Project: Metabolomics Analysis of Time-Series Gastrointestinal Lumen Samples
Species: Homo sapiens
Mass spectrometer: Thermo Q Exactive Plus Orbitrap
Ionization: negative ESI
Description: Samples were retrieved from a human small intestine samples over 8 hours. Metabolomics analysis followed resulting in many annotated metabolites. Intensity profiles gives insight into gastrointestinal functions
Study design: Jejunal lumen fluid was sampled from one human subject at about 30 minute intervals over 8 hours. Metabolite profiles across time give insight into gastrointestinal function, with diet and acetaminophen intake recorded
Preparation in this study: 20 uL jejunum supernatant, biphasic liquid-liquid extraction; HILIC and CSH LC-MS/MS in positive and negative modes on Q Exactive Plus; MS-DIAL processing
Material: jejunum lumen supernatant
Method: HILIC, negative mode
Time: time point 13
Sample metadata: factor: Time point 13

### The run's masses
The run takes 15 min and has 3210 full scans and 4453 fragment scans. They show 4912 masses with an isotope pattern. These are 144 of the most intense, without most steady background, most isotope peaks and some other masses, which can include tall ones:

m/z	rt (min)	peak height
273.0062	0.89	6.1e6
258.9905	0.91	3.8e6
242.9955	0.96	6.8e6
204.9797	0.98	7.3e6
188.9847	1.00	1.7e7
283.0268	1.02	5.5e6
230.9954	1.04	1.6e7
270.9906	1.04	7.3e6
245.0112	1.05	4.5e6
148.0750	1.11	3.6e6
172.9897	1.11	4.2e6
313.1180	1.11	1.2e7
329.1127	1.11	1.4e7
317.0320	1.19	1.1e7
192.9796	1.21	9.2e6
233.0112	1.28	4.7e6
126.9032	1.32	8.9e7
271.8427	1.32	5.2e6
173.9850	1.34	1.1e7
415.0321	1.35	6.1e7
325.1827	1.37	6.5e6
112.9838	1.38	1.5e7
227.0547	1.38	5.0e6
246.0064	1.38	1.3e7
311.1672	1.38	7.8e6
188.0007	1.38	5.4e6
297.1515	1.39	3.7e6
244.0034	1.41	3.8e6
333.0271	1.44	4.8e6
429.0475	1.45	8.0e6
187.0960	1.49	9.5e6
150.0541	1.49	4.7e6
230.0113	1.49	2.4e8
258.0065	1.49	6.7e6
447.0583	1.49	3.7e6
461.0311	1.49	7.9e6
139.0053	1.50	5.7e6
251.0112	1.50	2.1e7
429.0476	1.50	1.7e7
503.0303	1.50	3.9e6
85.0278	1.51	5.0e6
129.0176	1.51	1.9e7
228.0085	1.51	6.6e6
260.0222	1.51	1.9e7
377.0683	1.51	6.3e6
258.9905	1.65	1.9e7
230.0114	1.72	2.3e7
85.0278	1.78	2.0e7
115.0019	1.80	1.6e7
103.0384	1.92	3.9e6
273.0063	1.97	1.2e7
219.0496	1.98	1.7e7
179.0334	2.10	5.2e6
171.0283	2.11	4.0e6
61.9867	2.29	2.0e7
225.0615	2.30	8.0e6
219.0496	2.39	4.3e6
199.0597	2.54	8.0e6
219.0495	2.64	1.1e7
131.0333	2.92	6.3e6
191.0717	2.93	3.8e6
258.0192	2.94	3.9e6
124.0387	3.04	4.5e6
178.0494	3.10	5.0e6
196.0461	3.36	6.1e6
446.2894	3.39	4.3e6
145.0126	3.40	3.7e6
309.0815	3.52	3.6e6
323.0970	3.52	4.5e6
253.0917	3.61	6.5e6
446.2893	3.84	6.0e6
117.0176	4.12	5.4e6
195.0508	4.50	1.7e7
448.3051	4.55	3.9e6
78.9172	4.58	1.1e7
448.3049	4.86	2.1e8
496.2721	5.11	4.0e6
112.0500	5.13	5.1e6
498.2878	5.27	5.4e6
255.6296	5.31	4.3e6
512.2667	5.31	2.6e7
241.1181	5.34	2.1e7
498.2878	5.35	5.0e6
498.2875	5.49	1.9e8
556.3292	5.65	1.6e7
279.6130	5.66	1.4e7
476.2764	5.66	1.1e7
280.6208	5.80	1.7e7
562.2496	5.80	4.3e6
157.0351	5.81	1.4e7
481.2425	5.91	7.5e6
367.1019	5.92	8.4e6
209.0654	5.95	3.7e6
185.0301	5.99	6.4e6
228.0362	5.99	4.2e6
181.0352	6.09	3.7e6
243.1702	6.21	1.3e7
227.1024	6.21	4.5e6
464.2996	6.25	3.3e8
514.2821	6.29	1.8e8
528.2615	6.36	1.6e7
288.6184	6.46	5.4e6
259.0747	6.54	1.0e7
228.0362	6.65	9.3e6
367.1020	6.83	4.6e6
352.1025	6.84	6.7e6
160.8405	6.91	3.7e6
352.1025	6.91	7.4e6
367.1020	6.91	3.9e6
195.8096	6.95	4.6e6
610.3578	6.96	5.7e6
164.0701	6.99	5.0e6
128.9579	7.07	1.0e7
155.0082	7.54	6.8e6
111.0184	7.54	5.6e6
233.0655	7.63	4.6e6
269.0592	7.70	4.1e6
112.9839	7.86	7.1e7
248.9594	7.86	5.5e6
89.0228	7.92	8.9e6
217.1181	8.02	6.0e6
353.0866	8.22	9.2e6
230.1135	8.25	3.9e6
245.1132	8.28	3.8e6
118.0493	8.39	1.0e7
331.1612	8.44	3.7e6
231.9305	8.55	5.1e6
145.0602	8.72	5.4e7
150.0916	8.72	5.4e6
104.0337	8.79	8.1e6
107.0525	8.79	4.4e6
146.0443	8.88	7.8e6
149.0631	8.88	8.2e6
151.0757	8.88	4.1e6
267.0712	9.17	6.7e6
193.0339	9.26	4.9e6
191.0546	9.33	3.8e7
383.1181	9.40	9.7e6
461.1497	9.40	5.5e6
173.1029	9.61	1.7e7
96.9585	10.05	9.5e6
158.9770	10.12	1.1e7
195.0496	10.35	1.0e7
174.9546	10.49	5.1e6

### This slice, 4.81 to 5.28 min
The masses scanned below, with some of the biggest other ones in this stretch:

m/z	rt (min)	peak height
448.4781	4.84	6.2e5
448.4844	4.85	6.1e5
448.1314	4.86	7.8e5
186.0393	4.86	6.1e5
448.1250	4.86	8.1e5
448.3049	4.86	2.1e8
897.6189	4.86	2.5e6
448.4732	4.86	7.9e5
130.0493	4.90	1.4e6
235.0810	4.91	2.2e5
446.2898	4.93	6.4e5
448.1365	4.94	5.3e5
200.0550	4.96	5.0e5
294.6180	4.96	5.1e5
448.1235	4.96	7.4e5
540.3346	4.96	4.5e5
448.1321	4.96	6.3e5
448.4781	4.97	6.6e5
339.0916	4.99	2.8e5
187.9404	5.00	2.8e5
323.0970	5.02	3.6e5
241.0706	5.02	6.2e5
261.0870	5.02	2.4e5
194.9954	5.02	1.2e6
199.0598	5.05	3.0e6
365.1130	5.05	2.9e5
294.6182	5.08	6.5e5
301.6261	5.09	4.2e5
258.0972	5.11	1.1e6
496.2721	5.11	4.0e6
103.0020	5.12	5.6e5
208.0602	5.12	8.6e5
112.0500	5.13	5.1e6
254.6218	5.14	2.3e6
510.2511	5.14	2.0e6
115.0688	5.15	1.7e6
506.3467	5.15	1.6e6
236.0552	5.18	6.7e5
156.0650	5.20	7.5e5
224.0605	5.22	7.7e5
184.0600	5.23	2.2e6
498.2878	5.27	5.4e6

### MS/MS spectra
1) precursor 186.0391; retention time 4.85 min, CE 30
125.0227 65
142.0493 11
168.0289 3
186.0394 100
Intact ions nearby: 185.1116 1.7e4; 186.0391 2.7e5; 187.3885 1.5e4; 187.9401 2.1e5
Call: The ion is C7H8NO5-. Estimated probability 0.92. Likely class: Carboxylic acids and derivatives.
Assigned peaks:
- 125.0227 = C6H5O3- (CH3NO2 lost)
- 142.0493 = C6H8NO3- (CO2 lost)
- 168.0289 = C7H6NO4- (H2O lost)
- 186.0394 = C7H8NO5- precursor

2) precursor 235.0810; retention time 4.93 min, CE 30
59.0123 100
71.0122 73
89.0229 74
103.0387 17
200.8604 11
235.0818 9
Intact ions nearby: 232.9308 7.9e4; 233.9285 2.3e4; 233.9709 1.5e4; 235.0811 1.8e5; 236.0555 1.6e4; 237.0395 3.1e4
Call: Likely formula C9H16O7 ([M-H]-, ion C9H15O7-). Estimated probability 0.92.
Assigned peaks:
- 59.0123 = C2H3O2-
- 71.0122 = C3H3O2-
- 89.0229 = C3H5O3-
- 103.0387 = C4H7O3-
- 235.0818 = C9H15O7- precursor
Candidates, with the chance of each:
- OCC1OC(OC2CC2O)C(O)C(O)C1O as [M-H]-, p=27%
- 2-(hydroxymethyl)-5-prop-2-enoxyoxolane-3,4-diol, C=CCOC1OC(CO)C(O)C1O as [M+HCOO]-, p=5%
- 6-(hydroxymethyl)-3-(oxiran-2-ylmethoxy)oxane-2,4,5-triol, OCC1OC(O)C(OCC2CO2)C(O)C1O as [M-H]-, p=5%
- something else, p=63%

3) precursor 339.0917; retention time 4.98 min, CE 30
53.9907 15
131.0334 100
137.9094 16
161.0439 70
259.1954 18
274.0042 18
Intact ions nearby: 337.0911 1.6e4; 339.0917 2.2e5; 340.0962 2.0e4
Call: Tentative composition C12H19O11-. Estimated probability 0.75.
Assigned peaks:
- 131.0334 = C5H7O4-
- 161.0439 = C6H9O5-

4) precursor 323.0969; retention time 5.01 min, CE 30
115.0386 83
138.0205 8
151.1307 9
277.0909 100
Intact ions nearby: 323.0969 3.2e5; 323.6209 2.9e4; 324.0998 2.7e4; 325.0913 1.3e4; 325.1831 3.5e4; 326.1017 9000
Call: Tentative composition C12H19O10-. Estimated probability 0.90.
Assigned peaks:
- 115.0386 = C5H7O3-
- 277.0909 = C11H17O8- (CH2O2 lost)

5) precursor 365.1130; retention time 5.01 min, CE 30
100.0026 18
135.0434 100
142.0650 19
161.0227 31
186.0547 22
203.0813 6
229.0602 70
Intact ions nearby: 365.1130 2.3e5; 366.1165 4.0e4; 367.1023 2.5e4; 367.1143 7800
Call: [M-H]-, C20H18N2O5, C(c1c[nH]c2ccccc12)C(NC(=O)C=Cc1ccc(O)c(O)c1)C(=O)O, N-Caffeoyltryptophan [level 2].
Assigned peaks:
- 100.0026 = C3H2NO3-
- 135.0434 = C8H7O2- (piece *C=Cc1ccc(O)c(O)c1)
- 142.0650 = C10H8N-
- 161.0227 = C9H5O3- (piece *C(=O)C=Cc1ccc(O)c(O)c1)
- 186.0547 = C11H8NO2- (piece *C(Cc1c[nH]c2ccccc12)C(=O)O)
- 203.0813 = C11H11N2O2- (piece *NC(Cc1c[nH]c2ccccc12)C(=O)O)
- 229.0602 = C12H9N2O3- (piece *C(=O)NC(Cc1c[nH]c2ccccc12)C(=O)O)

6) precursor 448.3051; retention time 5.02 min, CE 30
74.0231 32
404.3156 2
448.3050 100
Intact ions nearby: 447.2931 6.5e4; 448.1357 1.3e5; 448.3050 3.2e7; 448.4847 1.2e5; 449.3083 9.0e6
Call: The ion is C26H42NO5-. Estimated probability 1.00.
Assigned peaks:
- 74.0231 = C2H4NO2-
- 404.3156 = C25H42NO3- (CO2 lost)
- 448.3050 = C26H42NO5- precursor

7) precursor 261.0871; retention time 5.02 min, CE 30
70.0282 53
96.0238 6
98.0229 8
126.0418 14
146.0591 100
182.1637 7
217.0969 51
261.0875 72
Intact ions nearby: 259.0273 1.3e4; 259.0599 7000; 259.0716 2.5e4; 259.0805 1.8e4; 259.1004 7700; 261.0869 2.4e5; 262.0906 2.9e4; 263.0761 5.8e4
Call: [M-H]- of C13H14N2O4; a weak lead is O=C(O)CC1NC(=O)C(Cc2ccccc2)NC1=O or something close to it. Estimated probability 0.66. Likely class: Carboxylic acids and derivatives.
Assigned peaks:
- 70.0282 = C3H4NO-
- 98.0229 = C4H4NO2-
- 146.0591 = C9H8NO-
- 217.0969 = C12H13N2O2- (CO2 lost)
- 261.0875 = C13H13N2O4- precursor

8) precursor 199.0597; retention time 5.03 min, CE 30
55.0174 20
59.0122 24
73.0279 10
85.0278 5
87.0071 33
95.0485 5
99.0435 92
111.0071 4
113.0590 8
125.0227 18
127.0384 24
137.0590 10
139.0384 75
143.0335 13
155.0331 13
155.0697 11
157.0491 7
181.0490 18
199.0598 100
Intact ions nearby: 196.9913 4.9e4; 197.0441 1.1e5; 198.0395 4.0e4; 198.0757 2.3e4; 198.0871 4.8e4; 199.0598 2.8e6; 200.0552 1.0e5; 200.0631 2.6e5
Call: Precursor ion composition C9H11O5-; no structure assigned.
Assigned peaks:
- 55.0174 = C3H3O-
- 59.0122 = C2H3O2-
- 73.0279 = C3H5O2-
- 85.0278 = C4H5O2-
- 87.0071 = C3H3O3-
- 95.0485 = C6H7O-
- 99.0435 = C5H7O2-
- 111.0071 = C5H3O3- (C4H8O2 lost)
- 113.0590 = C6H9O2- (C3H2O3 lost)
- 125.0227 = C6H5O3- (C3H6O2 lost)
- 127.0384 = C6H7O3- (C3H4O2 lost)
- 137.0590 = C8H9O2- (CH2O3 lost)
- 139.0384 = C7H7O3- (C2H4O2 lost)
- 143.0335 = C6H7O4- (C3H4O lost)
- 155.0331 = C7H7O4- (C2H4O lost)
- 155.0697 = C8H11O3- (CO2 lost)
- 157.0491 = C7H9O4- (C2H2O lost)
- 181.0490 = C9H9O4- (H2O lost)
- 199.0598 = C9H11O5- precursor

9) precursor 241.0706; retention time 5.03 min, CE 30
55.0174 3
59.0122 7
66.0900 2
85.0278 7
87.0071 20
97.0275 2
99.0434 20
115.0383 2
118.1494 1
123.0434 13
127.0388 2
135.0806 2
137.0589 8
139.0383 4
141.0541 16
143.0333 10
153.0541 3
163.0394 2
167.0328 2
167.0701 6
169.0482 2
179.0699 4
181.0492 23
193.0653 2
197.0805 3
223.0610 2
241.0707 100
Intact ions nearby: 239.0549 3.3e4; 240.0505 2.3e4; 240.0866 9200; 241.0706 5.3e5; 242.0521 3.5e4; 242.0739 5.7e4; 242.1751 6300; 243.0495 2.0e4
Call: The ion is C11H13O6-. Estimated probability 1.00.
Assigned peaks:
- 55.0174 = C3H3O-
- 59.0122 = C2H3O2-
- 85.0278 = C4H5O2-
- 87.0071 = C3H3O3-
- 97.0275 = C5H5O2-
- 99.0434 = C5H7O2-
- 115.0383 = C5H7O3-
- 123.0434 = C7H7O2-
- 127.0388 = C6H7O3-
- 135.0806 = C9H11O-
- 137.0589 = C8H9O2-
- 139.0383 = C7H7O3-
- 141.0541 = C7H9O3-
- 143.0333 = C6H7O4- (C5H6O2 lost)
- 153.0541 = C8H9O3- (C3H4O3 lost)
- 163.0394 = C9H7O3- (C2H6O3 lost)
- 167.0328 = C8H7O4- (C3H6O2 lost)
- 167.0701 = C9H11O3- (C2H2O3 lost)
- 169.0482 = C8H9O4- (C3H4O2 lost)
- 179.0699 = C10H11O3- (CH2O3 lost)
- 181.0492 = C9H9O4- (C2H4O2 lost)
- 197.0805 = C10H13O4- (CO2 lost)
- 241.0707 = C11H13O6- precursor

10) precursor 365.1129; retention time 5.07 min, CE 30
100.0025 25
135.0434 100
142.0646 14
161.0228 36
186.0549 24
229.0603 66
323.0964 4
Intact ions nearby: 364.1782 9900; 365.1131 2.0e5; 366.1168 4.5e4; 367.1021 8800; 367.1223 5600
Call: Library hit: N-Caffeoyltryptophan; C20H18N2O5; [M-H]-; O=C(C=Cc1ccc(O)c(O)c1)NC(Cc1c[nH]c2ccccc12)C(=O)O.
Assigned peaks:
- 100.0025 = C3H2NO3-
- 135.0434 = C8H7O2- (piece *C=Cc1ccc(O)c(O)c1)
- 142.0646 = C10H8N-
- 161.0228 = C9H5O3- (piece *C(=O)C=Cc1ccc(O)c(O)c1)
- 186.0549 = C11H8NO2- (piece *C(Cc1c[nH]c2ccccc12)C(=O)O)
- 229.0603 = C12H9N2O3- (piece *C(=O)NC(Cc1c[nH]c2ccccc12)C(=O)O)

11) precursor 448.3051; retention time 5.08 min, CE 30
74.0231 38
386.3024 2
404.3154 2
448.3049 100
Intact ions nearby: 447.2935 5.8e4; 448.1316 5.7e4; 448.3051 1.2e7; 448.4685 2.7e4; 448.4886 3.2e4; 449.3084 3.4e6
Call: The ion is C26H42NO5-. Estimated probability 1.00. Likely class: Steroids and steroid derivatives. May be an in-source fragment.
Assigned peaks:
- 74.0231 = C2H4NO2-
- 386.3024 = C25H40NO2- (CH2O3 lost)
- 404.3154 = C25H42NO3- (CO2 lost)
- 448.3049 = C26H42NO5- precursor

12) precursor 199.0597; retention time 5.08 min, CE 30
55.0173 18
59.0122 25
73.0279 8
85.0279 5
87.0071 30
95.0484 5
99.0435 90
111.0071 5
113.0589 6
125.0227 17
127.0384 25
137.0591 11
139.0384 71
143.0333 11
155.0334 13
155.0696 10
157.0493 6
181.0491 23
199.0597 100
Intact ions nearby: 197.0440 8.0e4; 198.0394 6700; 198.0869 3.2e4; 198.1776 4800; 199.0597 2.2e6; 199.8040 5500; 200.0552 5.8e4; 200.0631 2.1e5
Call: Formula only (level 4): ion C9H11O5-; adduct uncertain.
Assigned peaks:
- 55.0173 = C3H3O-
- 59.0122 = C2H3O2-
- 73.0279 = C3H5O2-
- 85.0279 = C4H5O2-
- 87.0071 = C3H3O3-
- 95.0484 = C6H7O-
- 99.0435 = C5H7O2-
- 111.0071 = C5H3O3- (C4H8O2 lost)
- 113.0589 = C6H9O2- (C3H2O3 lost)
- 125.0227 = C6H5O3- (C3H6O2 lost)
- 127.0384 = C6H7O3- (C3H4O2 lost)
- 137.0591 = C8H9O2- (CH2O3 lost)
- 139.0384 = C7H7O3- (C2H4O2 lost)
- 143.0333 = C6H7O4- (C3H4O lost)
- 155.0334 = C7H7O4- (C2H4O lost)
- 155.0696 = C8H11O3- (CO2 lost)
- 157.0493 = C7H9O4- (C2H2O lost)
- 181.0491 = C9H9O4- (H2O lost)
- 199.0597 = C9H11O5- precursor

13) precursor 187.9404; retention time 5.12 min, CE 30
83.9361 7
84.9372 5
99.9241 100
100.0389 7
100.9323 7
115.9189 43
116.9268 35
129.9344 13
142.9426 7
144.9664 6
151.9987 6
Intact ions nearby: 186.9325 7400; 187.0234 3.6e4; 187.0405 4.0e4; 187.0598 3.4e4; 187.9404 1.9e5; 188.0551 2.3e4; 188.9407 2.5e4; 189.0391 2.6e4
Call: Likely inorganic or metal-containing ion. Estimated probability 0.80.

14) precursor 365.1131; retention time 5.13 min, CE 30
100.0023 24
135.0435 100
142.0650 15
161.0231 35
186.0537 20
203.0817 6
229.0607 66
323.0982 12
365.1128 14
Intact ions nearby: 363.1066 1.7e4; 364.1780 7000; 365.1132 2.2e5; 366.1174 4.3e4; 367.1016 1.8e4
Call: N-Caffeoyltryptophan, C20H18N2O5, [M-H]-, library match (level 2). SMILES O=C(C=Cc1ccc(O)c(O)c1)NC(Cc1c[nH]c2ccccc12)C(=O)O. (Carboxylic acids and derivatives).
Assigned peaks:
- 100.0023 = C3H2NO3-
- 135.0435 = C8H7O2- (piece *C=Cc1ccc(O)c(O)c1)
- 142.0650 = C10H8N-
- 161.0231 = C9H5O3- (piece *C(=O)C=Cc1ccc(O)c(O)c1)
- 186.0537 = C11H8NO2- (piece *C(Cc1c[nH]c2ccccc12)C(=O)O)
- 203.0817 = C11H11N2O2- (piece *NC(Cc1c[nH]c2ccccc12)C(=O)O)
- 229.0607 = C12H9N2O3- (piece *C(=O)NC(Cc1c[nH]c2ccccc12)C(=O)O)
- 365.1128 = C20H17N2O5- precursor

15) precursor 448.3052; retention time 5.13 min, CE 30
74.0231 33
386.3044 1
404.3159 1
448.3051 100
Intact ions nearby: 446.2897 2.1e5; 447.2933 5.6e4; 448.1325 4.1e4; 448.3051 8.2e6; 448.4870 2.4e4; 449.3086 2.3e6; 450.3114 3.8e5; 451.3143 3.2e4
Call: The ion is C26H42NO5-. Estimated probability 1.00. Likely class: Steroids and steroid derivatives. May be an in-source fragment.
Assigned peaks:
- 74.0231 = C2H4NO2-
- 386.3044 = C25H40NO2- (CH2O3 lost)
- 404.3159 = C25H42NO3- (CO2 lost)
- 448.3051 = C26H42NO5- precursor

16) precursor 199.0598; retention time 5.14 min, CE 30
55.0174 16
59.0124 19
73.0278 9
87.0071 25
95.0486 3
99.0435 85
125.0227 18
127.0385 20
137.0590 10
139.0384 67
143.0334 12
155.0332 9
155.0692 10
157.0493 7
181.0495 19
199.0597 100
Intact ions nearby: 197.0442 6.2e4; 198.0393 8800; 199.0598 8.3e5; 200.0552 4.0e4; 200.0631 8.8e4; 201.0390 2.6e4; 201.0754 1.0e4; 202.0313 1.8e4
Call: Level 4: C9H11O5-.
Assigned peaks:
- 55.0174 = C3H3O-
- 59.0124 = C2H3O2-
- 73.0278 = C3H5O2-
- 87.0071 = C3H3O3-
- 95.0486 = C6H7O-
- 99.0435 = C5H7O2-
- 125.0227 = C6H5O3- (C3H6O2 lost)
- 127.0385 = C6H7O3- (C3H4O2 lost)
- 137.0590 = C8H9O2- (CH2O3 lost)
- 139.0384 = C7H7O3- (C2H4O2 lost)
- 143.0334 = C6H7O4- (C3H4O lost)
- 155.0332 = C7H7O4- (C2H4O lost)
- 155.0692 = C8H11O3- (CO2 lost)
- 157.0493 = C7H9O4- (C2H2O lost)
- 181.0495 = C9H9O4- (H2O lost)
- 199.0597 = C9H11O5- precursor

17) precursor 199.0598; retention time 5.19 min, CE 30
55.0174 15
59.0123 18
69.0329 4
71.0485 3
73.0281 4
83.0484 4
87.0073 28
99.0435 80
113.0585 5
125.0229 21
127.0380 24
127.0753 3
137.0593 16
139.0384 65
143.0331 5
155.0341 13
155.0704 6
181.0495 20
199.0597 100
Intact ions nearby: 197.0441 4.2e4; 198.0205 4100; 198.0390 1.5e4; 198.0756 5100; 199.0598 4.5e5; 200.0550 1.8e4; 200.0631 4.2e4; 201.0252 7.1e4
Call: Formula only (level 4): ion C9H11O5-; adduct uncertain.
Assigned peaks:
- 55.0174 = C3H3O-
- 59.0123 = C2H3O2-
- 69.0329 = C4H5O-
- 71.0485 = C4H7O-
- 73.0281 = C3H5O2-
- 83.0484 = C5H7O-
- 87.0073 = C3H3O3-
- 99.0435 = C5H7O2-
- 113.0585 = C6H9O2- (C3H2O3 lost)
- 125.0229 = C6H5O3- (C3H6O2 lost)
- 127.0380 = C6H7O3- (C3H4O2 lost)
- 127.0753 = C7H11O2- (C2O3 lost)
- 137.0593 = C8H9O2- (CH2O3 lost)
- 139.0384 = C7H7O3- (C2H4O2 lost)
- 143.0331 = C6H7O4- (C3H4O lost)
- 155.0341 = C7H7O4- (C2H4O lost)
- 155.0704 = C8H11O3- (CO2 lost)
- 181.0495 = C9H9O4- (H2O lost)
- 199.0597 = C9H11O5- precursor

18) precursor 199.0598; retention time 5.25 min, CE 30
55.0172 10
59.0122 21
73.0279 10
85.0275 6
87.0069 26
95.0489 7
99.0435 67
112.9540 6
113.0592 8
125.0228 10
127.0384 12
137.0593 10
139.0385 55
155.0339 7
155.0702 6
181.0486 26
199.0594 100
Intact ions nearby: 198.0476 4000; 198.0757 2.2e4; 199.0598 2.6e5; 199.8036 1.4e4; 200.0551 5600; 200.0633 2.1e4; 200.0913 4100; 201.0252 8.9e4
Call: Tentative composition C9H11O5-. This spectrum alone may not be enough to confirm it. Estimated probability 0.52.
Assigned peaks:
- 55.0172 = C3H3O-
- 59.0122 = C2H3O2-
- 73.0279 = C3H5O2-
- 85.0275 = C4H5O2-
- 87.0069 = C3H3O3-
- 95.0489 = C6H7O-
- 99.0435 = C5H7O2-
- 113.0592 = C6H9O2- (C3H2O3 lost)
- 125.0228 = C6H5O3- (C3H6O2 lost)
- 127.0384 = C6H7O3- (C3H4O2 lost)
- 137.0593 = C8H9O2- (CH2O3 lost)
- 139.0385 = C7H7O3- (C2H4O2 lost)
- 155.0339 = C7H7O4- (C2H4O lost)
- 155.0702 = C8H11O3- (CO2 lost)
- 181.0486 = C9H9O4- (H2O lost)
- 199.0594 = C9H11O5- precursor

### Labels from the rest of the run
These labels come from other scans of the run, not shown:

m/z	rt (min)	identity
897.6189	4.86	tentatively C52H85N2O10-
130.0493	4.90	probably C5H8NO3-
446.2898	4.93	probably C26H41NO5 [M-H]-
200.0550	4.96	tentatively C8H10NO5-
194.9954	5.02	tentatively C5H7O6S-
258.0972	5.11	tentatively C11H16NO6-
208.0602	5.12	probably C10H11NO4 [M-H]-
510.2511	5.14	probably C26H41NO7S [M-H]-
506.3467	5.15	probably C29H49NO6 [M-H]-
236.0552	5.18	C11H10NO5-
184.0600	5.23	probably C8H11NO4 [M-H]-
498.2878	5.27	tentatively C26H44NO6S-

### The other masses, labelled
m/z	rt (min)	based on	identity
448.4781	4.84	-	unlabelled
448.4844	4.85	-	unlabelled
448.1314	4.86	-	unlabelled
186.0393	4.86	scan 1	C7H8NO5-
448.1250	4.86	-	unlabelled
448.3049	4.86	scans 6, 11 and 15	C26H42NO5-
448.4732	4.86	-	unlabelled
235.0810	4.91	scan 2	probably C9H16O7 [M-H]-
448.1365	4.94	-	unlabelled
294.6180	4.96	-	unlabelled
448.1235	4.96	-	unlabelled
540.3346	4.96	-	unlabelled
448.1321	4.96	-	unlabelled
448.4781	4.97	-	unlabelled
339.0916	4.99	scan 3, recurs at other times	tentatively C12H19O11- (perhaps background, or a peak's tail)
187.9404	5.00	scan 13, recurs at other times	probably an inorganic or metal-containing ion (perhaps background, or a peak's tail)
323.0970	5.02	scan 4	tentatively C12H19O10-
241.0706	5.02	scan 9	C11H13O6-
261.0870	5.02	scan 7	tentatively O=C(O)CC1NC(=O)C(Cc2ccccc2)NC1=O or an isomer, C13H14N2O4 [M-H]-
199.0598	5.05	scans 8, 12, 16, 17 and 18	C9H11O5-
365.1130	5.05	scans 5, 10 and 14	putatively N-Caffeoyltryptophan, C20H18N2O5 [M-H]-
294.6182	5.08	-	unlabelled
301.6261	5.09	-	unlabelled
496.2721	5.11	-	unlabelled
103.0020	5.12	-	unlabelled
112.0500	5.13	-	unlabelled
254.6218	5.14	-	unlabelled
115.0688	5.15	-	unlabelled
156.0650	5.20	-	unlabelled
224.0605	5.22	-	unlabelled